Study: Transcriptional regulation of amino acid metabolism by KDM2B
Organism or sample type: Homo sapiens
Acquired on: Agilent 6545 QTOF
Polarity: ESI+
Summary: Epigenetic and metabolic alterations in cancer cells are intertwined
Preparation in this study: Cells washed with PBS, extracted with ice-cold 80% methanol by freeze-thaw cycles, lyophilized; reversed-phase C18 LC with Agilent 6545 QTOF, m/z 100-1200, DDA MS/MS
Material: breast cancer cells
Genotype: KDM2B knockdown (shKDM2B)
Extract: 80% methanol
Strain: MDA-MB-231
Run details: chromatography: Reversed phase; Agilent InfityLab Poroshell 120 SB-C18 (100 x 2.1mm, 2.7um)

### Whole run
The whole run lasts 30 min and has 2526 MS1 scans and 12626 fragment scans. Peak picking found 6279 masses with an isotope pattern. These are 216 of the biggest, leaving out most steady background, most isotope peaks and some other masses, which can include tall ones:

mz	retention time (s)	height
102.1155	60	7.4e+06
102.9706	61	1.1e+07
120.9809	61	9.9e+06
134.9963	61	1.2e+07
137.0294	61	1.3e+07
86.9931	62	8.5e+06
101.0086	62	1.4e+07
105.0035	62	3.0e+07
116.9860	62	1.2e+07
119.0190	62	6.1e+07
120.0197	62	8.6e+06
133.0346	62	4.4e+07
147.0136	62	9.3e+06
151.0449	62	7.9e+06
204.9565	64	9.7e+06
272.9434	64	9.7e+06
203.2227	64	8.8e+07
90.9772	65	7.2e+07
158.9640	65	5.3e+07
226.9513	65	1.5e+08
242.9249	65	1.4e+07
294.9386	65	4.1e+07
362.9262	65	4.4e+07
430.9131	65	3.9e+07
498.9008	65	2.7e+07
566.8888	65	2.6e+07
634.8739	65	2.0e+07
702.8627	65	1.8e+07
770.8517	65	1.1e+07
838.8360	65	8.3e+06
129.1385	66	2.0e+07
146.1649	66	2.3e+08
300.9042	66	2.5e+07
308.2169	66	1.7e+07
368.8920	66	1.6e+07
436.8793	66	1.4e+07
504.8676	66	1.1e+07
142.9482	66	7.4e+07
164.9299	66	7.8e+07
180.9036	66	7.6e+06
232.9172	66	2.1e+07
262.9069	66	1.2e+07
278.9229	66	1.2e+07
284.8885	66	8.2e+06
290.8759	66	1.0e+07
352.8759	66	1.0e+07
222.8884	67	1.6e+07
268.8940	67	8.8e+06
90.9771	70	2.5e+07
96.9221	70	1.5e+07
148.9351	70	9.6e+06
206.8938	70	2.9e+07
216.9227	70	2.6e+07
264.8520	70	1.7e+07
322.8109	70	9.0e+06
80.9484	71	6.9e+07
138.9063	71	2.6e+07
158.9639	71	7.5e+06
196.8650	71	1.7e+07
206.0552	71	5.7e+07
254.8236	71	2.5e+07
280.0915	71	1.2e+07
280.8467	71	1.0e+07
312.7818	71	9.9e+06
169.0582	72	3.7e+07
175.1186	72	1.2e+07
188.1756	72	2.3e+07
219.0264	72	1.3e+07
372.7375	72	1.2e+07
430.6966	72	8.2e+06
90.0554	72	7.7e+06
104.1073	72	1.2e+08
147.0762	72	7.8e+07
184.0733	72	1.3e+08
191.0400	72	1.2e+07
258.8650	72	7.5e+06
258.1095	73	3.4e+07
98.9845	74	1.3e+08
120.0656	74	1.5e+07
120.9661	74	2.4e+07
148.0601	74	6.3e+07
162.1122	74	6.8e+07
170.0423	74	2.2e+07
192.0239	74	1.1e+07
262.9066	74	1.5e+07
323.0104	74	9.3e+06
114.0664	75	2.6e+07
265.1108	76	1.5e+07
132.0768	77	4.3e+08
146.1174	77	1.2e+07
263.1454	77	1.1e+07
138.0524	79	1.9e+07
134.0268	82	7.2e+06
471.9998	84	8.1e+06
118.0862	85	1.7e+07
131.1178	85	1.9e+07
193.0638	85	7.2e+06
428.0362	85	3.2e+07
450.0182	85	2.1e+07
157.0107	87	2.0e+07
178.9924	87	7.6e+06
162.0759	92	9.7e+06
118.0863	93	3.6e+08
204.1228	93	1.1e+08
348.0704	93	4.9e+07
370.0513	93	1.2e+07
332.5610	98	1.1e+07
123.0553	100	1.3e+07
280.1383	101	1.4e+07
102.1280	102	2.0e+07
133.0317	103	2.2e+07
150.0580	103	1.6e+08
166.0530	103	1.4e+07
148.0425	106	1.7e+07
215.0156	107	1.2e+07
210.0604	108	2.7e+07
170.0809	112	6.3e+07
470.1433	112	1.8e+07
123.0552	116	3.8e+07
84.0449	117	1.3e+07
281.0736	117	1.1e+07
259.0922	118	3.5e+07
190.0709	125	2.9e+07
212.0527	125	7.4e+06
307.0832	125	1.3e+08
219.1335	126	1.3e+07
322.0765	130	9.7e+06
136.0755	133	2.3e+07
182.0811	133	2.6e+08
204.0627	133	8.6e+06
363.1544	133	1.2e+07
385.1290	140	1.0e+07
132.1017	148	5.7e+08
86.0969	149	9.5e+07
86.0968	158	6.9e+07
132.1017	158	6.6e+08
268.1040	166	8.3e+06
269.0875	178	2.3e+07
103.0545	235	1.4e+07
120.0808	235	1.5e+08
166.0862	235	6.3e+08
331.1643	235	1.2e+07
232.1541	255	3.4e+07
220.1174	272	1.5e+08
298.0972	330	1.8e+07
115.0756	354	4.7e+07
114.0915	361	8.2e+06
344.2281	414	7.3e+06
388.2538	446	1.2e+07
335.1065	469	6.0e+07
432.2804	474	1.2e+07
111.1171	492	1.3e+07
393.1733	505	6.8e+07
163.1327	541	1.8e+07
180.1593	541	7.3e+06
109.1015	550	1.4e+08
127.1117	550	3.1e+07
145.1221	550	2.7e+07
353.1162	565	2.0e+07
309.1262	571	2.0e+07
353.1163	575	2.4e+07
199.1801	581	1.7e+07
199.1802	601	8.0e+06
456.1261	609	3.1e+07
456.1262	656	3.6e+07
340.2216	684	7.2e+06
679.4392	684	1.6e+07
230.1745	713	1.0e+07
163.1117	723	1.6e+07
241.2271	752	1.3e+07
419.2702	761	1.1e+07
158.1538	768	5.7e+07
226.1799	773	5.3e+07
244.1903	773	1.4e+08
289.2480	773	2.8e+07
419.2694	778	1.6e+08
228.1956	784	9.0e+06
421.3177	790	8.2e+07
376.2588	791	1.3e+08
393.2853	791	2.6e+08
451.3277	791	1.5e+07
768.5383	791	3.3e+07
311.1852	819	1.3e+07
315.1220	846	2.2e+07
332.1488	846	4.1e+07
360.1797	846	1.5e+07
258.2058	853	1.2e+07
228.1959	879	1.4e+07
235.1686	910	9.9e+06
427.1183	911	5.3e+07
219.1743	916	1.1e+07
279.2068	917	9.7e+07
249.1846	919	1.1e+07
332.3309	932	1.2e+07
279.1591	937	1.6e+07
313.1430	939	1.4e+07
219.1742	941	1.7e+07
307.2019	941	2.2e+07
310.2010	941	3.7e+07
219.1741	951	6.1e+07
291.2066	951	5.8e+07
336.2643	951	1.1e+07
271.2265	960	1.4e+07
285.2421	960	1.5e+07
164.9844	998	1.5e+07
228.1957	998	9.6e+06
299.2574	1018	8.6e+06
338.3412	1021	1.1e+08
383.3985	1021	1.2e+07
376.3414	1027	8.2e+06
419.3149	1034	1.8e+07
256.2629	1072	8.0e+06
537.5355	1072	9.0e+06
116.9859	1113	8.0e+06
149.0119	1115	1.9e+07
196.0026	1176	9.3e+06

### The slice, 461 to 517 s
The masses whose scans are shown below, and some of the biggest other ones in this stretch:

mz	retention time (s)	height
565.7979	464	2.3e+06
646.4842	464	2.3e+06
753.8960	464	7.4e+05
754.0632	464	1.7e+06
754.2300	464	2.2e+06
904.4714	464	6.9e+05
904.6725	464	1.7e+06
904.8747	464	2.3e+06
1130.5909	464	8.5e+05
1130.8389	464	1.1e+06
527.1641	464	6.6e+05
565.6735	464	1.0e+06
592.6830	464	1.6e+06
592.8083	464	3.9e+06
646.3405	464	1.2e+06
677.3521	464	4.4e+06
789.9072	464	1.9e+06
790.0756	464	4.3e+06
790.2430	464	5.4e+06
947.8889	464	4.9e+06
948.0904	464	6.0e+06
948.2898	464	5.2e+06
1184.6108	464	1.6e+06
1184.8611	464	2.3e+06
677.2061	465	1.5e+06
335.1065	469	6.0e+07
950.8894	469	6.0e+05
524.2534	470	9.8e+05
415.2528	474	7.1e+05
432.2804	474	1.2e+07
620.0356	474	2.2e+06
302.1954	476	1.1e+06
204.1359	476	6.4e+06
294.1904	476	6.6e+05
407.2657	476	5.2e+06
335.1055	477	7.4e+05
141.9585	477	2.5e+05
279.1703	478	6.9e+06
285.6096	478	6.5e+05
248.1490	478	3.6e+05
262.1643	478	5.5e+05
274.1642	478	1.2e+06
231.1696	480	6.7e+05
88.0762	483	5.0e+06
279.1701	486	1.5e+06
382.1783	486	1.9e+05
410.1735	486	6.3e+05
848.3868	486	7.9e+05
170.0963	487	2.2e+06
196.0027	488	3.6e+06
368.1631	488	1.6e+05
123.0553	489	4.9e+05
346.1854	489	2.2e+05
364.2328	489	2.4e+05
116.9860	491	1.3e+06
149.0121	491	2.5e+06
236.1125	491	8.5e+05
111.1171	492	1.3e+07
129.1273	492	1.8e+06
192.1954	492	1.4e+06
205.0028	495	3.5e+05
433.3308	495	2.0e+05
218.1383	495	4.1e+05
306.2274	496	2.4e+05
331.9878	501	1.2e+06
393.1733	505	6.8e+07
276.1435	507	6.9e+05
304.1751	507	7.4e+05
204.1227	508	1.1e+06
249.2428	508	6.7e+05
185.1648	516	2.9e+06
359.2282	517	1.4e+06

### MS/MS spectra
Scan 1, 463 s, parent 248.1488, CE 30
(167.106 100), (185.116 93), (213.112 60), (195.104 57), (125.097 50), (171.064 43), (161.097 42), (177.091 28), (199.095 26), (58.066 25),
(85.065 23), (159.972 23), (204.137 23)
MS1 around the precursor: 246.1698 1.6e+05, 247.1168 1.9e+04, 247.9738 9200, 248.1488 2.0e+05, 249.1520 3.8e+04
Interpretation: Best ion formula, uncertain: C11H22NO5+. A better scan would help confirm this.

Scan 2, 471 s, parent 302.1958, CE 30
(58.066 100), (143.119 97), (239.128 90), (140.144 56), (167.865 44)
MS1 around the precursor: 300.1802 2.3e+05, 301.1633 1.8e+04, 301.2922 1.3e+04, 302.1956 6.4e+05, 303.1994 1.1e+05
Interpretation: Composition C15H28NO5+; not identified further. A better scan would help confirm this. Confidence 0.92.
Annotated peaks:
58.066: C3H8N+
140.144: C9H18N+ (C6H10O5 lost)
239.128: C13H19O4+

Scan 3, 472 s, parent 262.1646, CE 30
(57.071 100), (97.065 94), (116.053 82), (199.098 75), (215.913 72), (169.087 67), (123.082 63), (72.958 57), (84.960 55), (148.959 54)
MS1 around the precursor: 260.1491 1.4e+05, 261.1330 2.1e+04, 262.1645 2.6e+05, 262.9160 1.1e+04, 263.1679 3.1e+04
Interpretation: Best ion formula, uncertain: C12H24NO5+. Confidence 0.51.
Annotated peaks:
57.071: C4H9+
97.065: C6H9O+ (C6H15NO4 lost)
123.082: C8H11O+
169.087: C9H13O3+
199.098: C10H15O4+

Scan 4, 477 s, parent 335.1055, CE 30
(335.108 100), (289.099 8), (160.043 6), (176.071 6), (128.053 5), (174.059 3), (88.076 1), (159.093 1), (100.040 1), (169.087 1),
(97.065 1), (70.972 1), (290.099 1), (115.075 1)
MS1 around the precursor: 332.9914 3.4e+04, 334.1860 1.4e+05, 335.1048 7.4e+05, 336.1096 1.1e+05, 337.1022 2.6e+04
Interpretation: [M+H]+ of C16H18N2O4S; probably Penicillin G, CC1(C)SC2C(NC(=O)Cc3ccccc3)C(=O)N2C1C(=O)O or a near isomer. Confidence 0.86.
Annotated peaks:
88.076: C4H10NO+
97.065: C6H9O+
100.040: C4H6NO2+
115.075: C6H11O2+
128.053: C6H10NS+
159.093: C10H11N2+ (C6H8O4S lost)
160.043: C6H10NO2S+ (C10H9NO2 lost)
169.087: C9H13O3+ (C7H6N2OS lost)
174.059: C7H12NO2S+ (C9H7NO2 lost)
176.071: C10H10NO2+ (C6H9NO2S lost)
335.108: precursor

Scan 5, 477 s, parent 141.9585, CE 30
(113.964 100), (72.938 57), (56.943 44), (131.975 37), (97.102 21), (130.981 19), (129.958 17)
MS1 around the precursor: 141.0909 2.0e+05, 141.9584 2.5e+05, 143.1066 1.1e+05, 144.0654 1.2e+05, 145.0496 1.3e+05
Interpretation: Reads as inorganic or metal-containing ion. Confidence 0.80.

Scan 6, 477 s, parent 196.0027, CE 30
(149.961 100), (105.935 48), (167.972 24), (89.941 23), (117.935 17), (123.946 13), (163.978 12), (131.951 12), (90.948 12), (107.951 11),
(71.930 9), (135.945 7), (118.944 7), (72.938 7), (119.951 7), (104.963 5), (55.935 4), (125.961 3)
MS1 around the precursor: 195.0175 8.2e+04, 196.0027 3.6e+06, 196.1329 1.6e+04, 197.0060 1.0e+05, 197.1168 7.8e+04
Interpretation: Reads as inorganic or metal-containing ion. Confidence 0.80.

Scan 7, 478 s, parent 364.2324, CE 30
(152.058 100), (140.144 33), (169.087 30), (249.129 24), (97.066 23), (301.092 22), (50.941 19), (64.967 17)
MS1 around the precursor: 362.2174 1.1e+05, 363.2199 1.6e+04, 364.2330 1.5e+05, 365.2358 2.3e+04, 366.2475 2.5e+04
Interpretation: Low-mass fragments fit 140.144 C9H18N+.

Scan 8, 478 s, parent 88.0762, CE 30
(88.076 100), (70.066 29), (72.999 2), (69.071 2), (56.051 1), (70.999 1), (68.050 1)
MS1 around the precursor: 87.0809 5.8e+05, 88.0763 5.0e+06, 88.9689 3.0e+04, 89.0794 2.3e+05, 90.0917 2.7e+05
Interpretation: Composition C4H10NO+; not identified further. Confidence 0.92.
Annotated peaks:
70.066: C4H8N+ (H2O lost)
88.076: precursor
Chance of each structure:
Diethanolamine, OCCNCCO as [M+H-H2O]+: 0.28
1,2-dimethylaziridin-2-ol, CN1CC1(C)O as [M+H]+: 0.05
2-(1-Aziridinyl)ethanol, OCCN1CC1 as [M+H]+: 0.04
something else: 0.63

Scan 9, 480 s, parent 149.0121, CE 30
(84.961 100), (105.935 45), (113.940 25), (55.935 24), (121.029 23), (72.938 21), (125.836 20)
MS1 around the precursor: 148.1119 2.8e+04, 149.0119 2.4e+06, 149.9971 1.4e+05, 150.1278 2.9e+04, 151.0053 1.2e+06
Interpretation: Reads as inorganic or metal-containing ion. Confidence 0.80.

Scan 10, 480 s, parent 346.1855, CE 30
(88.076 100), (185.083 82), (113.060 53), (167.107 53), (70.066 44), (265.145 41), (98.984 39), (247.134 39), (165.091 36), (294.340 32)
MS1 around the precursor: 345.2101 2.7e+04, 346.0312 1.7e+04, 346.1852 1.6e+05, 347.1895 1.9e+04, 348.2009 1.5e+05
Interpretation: Composition C16H28NO7+; not identified further. A better scan would help confirm this. Confidence 0.92.
Annotated peaks:
113.060: C6H9O2+
165.091: C10H13O2+ (C6H15NO5 lost)
167.107: C10H15O2+ (C6H13NO5 lost)
247.134: C15H19O3+
265.145: C15H21O4+

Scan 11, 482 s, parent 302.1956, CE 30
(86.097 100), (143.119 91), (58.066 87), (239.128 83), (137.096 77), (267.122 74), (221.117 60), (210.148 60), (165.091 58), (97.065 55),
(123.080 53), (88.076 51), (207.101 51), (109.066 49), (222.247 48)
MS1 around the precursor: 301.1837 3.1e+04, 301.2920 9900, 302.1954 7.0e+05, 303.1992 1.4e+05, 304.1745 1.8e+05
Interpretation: Best ion formula, uncertain: C15H28NO5+. Confidence 0.79.
Annotated peaks:
58.066: C3H8N+
86.097: C5H12N+
88.076: C4H10NO+
97.065: C6H9O+
109.066: C7H9O+ (C8H19NO4 lost)
123.080: C8H11O+ (C7H17NO4 lost)
137.096: C9H13O+ (C6H15NO4 lost)
165.091: C10H13O2+
221.117: C13H17O3+
239.128: C13H19O4+
Chance of each structure for C15H24O5 [M+NH4]+:
CCOC(=O)CC(C)C1(C(=O)OCC)CCCCC1=O: 0.13
diethyl 2-(2-acetylcyclohexyl)propanedioate, CCOC(=O)C(C(=O)OCC)C1CCCCC1C(C)=O: 0.04
something else: 0.83

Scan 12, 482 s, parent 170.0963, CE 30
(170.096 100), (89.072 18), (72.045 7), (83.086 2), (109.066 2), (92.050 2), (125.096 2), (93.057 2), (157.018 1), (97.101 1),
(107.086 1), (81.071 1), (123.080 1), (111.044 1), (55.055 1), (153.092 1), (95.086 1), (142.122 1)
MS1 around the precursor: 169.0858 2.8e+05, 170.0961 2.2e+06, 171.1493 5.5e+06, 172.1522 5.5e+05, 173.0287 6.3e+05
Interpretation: Composition C12H12N+; not identified further.

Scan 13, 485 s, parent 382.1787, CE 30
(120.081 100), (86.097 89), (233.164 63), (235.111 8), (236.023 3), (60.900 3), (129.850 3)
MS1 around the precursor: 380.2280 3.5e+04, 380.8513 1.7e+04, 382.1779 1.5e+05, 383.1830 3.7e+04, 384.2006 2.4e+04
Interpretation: Likely formula C18H27N3O4S ([M+H]+, ion C18H28N3O4S+). Confidence 1.00. Likely class: Polypeptides.
Annotated peaks:
86.097: C5H12N+
120.081: C8H10N+
Chance of each structure for C18H27N3O4S [M+H]+:
Phe-Leu-Cys, CC(C)CC(NC(=O)C(N)Cc1ccccc1)C(=O)NC(CS)C(=O)O: 0.13
Phe-Ile-Cys, CCC(C)C(NC(=O)C(N)Cc1ccccc1)C(=O)NC(CS)C(=O)O: 0.10
something else: 0.77

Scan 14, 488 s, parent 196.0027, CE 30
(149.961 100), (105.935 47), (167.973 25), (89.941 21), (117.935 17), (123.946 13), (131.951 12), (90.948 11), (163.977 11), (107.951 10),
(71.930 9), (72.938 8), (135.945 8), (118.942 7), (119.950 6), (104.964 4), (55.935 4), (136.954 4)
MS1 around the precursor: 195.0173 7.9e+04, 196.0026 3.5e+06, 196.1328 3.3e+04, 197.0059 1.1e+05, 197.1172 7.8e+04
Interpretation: Reads as inorganic or metal-containing ion. Confidence 0.80.

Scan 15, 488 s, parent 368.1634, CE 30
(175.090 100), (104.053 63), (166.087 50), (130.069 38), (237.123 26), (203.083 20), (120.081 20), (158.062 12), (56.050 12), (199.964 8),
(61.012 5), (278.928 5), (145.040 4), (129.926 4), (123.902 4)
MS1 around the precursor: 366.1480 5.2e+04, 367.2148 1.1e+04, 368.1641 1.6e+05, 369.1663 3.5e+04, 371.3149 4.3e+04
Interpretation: Composition C17H26N3O4S+; not identified further. Confidence 1.00. Likely class: Polypeptides.
Annotated peaks:
56.050: C3H6N+
61.012: C2H5S+
104.053: C4H10NS+
120.081: C8H10N+
130.069: C6H12NS+
145.040: C8H5N2O+
166.087: C9H12NO2+
203.083: C11H11N2O2+ (C6H15NO2S lost)

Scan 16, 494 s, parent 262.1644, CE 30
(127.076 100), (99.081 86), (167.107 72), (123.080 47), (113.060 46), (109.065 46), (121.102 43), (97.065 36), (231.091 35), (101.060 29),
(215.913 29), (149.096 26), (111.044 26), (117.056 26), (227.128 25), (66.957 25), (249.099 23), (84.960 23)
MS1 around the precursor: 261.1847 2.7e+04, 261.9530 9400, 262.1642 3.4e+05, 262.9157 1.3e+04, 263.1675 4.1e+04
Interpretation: Best ion formula, uncertain: C12H24NO5+. Confidence 0.61.
Annotated peaks:
97.065: C6H9O+ (C6H15NO4 lost)
99.081: C6H11O+ (C6H13NO4 lost)
101.060: C5H9O2+ (C7H15NO3 lost)
109.065: C7H9O+
111.044: C6H7O2+
113.060: C6H9O2+ (C6H15NO3 lost)
117.056: C5H9O3+ (C7H15NO2 lost)
121.102: C9H13+
123.080: C8H11O+
127.076: C7H11O2+ (C5H13NO3 lost)
167.107: C10H15O2+
227.128: C12H19O4+ (H2O + NH3 lost)

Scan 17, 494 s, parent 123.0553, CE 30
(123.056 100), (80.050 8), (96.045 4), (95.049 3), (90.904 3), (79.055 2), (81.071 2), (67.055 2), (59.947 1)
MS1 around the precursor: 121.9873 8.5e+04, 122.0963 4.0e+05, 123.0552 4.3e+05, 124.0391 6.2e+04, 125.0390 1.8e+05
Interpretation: [M+H]+ of C6H6N2O; probably Nicotinamide, NC(=O)c1cccnc1 or a near isomer. Confidence 0.72.
Annotated peaks:
67.055: C5H7+ (CN2O lost)
80.050: C5H6N+ (HNCO lost)
96.045: C5H6NO+ (HCN lost)
123.056: precursor
Chance of each structure for C6H6N2O [M+H]+:
Nicotinamide, NC(=O)c1cccnc1: 0.44
Isonicotinamide, NC(=O)c1ccncc1: 0.05
something else: 0.51

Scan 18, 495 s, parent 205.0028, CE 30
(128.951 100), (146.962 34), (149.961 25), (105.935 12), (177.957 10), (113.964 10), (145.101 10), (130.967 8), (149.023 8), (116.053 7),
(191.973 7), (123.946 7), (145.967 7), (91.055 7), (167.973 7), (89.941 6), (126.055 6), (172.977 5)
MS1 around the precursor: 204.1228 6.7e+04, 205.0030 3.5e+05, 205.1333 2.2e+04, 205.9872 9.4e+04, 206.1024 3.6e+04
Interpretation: Reads as inorganic or metal-containing ion. Confidence 0.80.

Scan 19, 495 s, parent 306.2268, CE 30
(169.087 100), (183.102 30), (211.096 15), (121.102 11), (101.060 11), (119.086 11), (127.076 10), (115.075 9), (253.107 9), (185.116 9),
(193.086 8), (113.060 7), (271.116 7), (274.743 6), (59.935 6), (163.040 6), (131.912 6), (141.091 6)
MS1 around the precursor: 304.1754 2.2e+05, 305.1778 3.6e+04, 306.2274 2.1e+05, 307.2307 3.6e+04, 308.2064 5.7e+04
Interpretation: Low-mass fragments fit 119.086 C9H11+, 101.060 C5H9O2+. Formula candidates: C15H32NO5+, score 0.14.

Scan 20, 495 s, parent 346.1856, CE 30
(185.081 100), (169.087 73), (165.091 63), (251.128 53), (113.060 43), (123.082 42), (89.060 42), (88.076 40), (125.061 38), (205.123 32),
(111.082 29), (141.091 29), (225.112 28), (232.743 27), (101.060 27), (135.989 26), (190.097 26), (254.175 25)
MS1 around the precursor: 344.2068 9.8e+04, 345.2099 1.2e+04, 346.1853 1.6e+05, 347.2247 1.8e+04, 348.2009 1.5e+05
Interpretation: Best ion formula, uncertain: C16H28NO7+. A better scan would help confirm this. Confidence 0.77.
Annotated peaks:
88.076: C4H10NO+
89.060: C4H9O2+
101.060: C5H9O2+
113.060: C6H9O2+
123.082: C8H11O+
125.061: C7H9O2+
135.989: C2H2NO6+
141.091: C8H13O2+
165.091: C10H13O2+ (C6H15NO5 lost)
169.087: C9H13O3+ (C7H15NO4 lost)
185.081: C9H13O4+ (C7H15NO3 lost)
205.123: C13H17O2+
225.112: C12H17O4+ (C4H11NO3 lost)
251.128: C14H19O4+
254.175: C14H24NO3+ (C2H4O4 lost)

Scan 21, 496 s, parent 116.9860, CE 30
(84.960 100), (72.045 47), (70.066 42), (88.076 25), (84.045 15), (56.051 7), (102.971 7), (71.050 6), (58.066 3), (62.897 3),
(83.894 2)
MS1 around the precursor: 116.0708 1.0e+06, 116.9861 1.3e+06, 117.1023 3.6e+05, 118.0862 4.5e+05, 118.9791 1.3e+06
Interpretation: Neutral losses: CH4O to 84.960.

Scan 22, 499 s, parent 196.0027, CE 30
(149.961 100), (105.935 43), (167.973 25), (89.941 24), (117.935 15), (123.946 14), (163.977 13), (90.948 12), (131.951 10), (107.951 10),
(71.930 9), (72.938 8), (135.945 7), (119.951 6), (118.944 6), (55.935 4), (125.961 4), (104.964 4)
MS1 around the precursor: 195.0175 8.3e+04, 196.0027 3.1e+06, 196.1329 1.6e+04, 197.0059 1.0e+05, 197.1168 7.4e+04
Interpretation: Reads as inorganic or metal-containing ion. Confidence 0.80.

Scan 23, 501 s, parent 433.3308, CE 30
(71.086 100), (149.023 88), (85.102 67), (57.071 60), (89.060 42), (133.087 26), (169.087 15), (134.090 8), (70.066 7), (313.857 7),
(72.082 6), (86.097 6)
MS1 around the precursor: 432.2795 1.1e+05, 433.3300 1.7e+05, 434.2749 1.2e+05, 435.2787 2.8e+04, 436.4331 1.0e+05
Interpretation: Likely formula C27H44O4 ([M+H]+, ion C27H45O4+). Confidence 0.89. Likely class: Benzene and substituted derivatives.
Annotated peaks:
57.071: C4H9+
71.086: C5H11+
85.102: C6H13+
149.023: C8H5O3+
169.087: C9H13O3+
Chance of each structure for C27H44O4 [M+H]+:
CC(C)CCCCCCCOC(=O)c1ccccc1C(=O)OCCCCCCC(C)C: 0.14
2-O-decyl 1-O-nonyl benzene-1,2-dicarboxylate, CCCCCCCCCCOC(=O)c1ccccc1C(=O)OCCCCCCCCC: 0.09
something else: 0.77

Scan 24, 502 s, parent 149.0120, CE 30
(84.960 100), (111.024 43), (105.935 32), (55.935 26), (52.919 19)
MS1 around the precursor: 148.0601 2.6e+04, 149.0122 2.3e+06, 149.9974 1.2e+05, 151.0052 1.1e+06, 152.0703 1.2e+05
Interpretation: Reads as inorganic or metal-containing ion. Confidence 0.65.

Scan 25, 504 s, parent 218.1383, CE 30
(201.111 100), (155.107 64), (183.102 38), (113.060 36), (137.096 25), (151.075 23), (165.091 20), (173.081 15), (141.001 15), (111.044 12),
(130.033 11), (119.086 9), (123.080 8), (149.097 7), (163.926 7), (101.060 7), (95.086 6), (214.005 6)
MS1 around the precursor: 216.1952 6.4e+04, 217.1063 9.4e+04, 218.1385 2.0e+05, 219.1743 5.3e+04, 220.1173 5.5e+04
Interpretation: Likely formula C10H16O4 ([M+NH4]+, ion C10H20NO4+). Confidence 0.99.
Annotated peaks:
95.086: C7H11+ (C3H9NO4 lost)
101.060: C5H9O2+ (C5H11NO2 lost)
111.044: C6H7O2+
113.060: C6H9O2+ (C4H11NO2 lost)
119.086: C9H11+
123.080: C8H11O+
137.096: C9H13O+
155.107: C9H15O2+ (CH5NO2 lost)
165.091: C10H13O2+ (2 H2O + NH3 lost)
173.081: C8H13O4+ (C2H7N lost)
183.102: C10H15O3+ (H2O + NH3 lost)
Chance of each structure for C10H16O4 [M+NH4]+:
Camphoric acid, CC1(C(=O)O)CCC(C(=O)O)C1(C)C: 0.37
5,7-dioxodecanoic acid, CCCC(=O)CC(=O)CCCC(=O)O: 0.05
2-[1-(carboxymethyl)cyclohexyl]acetic acid, O=C(O)CC1(CC(=O)O)CCCCC1: 0.03
something else: 0.55

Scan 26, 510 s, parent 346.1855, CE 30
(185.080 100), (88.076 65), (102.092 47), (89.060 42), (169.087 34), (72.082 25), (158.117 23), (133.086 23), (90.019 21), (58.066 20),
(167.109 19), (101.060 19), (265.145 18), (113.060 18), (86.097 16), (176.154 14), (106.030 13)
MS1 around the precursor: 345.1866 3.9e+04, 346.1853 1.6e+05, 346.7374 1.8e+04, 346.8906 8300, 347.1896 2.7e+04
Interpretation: Composition C16H28NO7+; not identified further. A better scan would help confirm this. Confidence 0.94.
Annotated peaks:
89.060: C4H9O2+
101.060: C5H9O2+
113.060: C6H9O2+
133.086: C6H13O3+
169.087: C9H13O3+ (C7H15NO4 lost)
265.145: C15H21O4+

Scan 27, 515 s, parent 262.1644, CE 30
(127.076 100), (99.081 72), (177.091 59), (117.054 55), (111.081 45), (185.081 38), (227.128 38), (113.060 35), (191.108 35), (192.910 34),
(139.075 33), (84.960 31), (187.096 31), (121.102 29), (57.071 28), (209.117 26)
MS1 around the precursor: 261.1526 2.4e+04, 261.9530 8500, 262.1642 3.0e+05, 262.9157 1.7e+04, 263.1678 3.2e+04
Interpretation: Likely formula C12H20O5 ([M+NH4]+, ion C12H24NO5+). Confidence 0.83.
Annotated peaks:
57.071: C4H9+
99.081: C6H11O+ (C6H13NO4 lost)
111.081: C7H11O+ (C5H13NO4 lost)
113.060: C6H9O2+ (C6H15NO3 lost)
117.054: C5H9O3+ (C7H15NO2 lost)
121.102: C9H13+
127.076: C7H11O2+ (C5H13NO3 lost)
139.075: C8H11O2+
177.091: C11H13O2+
185.081: C9H13O4+
191.108: C12H15O2+
209.117: C12H17O3+ (2 H2O + NH3 lost)
227.128: C12H19O4+ (H2O + NH3 lost)

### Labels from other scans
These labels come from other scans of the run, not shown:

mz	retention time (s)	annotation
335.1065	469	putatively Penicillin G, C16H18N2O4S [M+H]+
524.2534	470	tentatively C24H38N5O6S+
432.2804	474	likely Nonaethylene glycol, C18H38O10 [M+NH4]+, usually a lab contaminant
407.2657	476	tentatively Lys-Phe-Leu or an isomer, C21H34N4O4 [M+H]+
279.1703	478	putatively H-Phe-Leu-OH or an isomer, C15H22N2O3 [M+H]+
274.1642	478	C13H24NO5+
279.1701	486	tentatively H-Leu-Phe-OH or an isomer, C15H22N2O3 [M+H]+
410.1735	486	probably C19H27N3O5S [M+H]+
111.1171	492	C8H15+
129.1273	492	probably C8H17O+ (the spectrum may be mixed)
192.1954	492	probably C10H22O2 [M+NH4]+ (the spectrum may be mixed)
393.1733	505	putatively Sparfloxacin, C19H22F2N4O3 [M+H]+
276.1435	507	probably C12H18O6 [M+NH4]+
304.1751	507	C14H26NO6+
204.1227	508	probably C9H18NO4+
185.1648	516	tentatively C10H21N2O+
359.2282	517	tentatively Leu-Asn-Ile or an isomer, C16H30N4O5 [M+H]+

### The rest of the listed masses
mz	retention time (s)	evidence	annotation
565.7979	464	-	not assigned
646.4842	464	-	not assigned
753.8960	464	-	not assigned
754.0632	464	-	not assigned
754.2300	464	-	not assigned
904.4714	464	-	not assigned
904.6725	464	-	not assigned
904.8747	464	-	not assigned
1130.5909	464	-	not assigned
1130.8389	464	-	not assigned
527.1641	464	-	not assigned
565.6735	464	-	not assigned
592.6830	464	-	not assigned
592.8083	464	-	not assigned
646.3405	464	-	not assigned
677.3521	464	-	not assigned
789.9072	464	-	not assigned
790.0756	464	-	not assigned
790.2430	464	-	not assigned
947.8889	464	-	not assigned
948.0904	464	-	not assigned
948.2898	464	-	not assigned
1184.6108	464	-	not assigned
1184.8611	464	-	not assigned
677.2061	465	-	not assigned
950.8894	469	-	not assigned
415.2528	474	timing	probably [M+H]+ of the molecule that gives 432.2804 (likely Nonaethylene glycol), usually a lab contaminant
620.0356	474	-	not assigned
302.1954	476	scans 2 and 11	probably C15H28NO5+
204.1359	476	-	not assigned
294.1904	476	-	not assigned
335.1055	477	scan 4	likely Penicillin G or an isomer, C16H18N2O4S [M+H]+
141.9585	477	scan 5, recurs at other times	probably an inorganic or metal-containing ion (perhaps background, or a peak's tail)
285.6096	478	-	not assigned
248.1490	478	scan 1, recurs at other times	tentatively C11H22NO5+ (perhaps background, or a peak's tail)
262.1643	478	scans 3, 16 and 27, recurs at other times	probably C12H20O5 [M+NH4]+ (perhaps background, or a peak's tail)
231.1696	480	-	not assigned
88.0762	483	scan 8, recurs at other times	C4H10NO+ (perhaps background, or a peak's tail)
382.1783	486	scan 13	probably C18H27N3O4S [M+H]+
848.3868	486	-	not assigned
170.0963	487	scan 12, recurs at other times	probably C12H12N+ (perhaps background, or a peak's tail)
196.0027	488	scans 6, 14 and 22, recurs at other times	probably an inorganic or metal-containing ion (perhaps background, or a peak's tail)
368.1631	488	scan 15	C17H26N3O4S+
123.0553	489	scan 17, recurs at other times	likely Nicotinamide or an isomer, C6H6N2O [M+H]+ (perhaps background, or a peak's tail)
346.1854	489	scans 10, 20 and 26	probably C16H28NO7+
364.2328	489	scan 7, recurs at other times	not assigned (perhaps background, or a peak's tail)
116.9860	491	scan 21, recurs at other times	not assigned (perhaps background, or a peak's tail)
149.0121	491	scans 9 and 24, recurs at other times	probably an inorganic or metal-containing ion (perhaps background, or a peak's tail)
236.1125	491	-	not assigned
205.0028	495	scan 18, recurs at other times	probably an inorganic or metal-containing ion (perhaps background, or a peak's tail)
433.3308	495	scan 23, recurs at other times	probably C27H44O4 [M+H]+ (perhaps background, or a peak's tail)
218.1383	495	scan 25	probably C10H16O4 [M+NH4]+
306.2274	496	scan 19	not assigned
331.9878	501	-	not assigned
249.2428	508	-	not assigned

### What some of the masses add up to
- At 474 s, 2 masses probably come from one molecule, likely Nonaethylene glycol (C18H38O10), usually a lab contaminant: 432.2804 [M+NH4]+ and 415.2528 [M+H]+.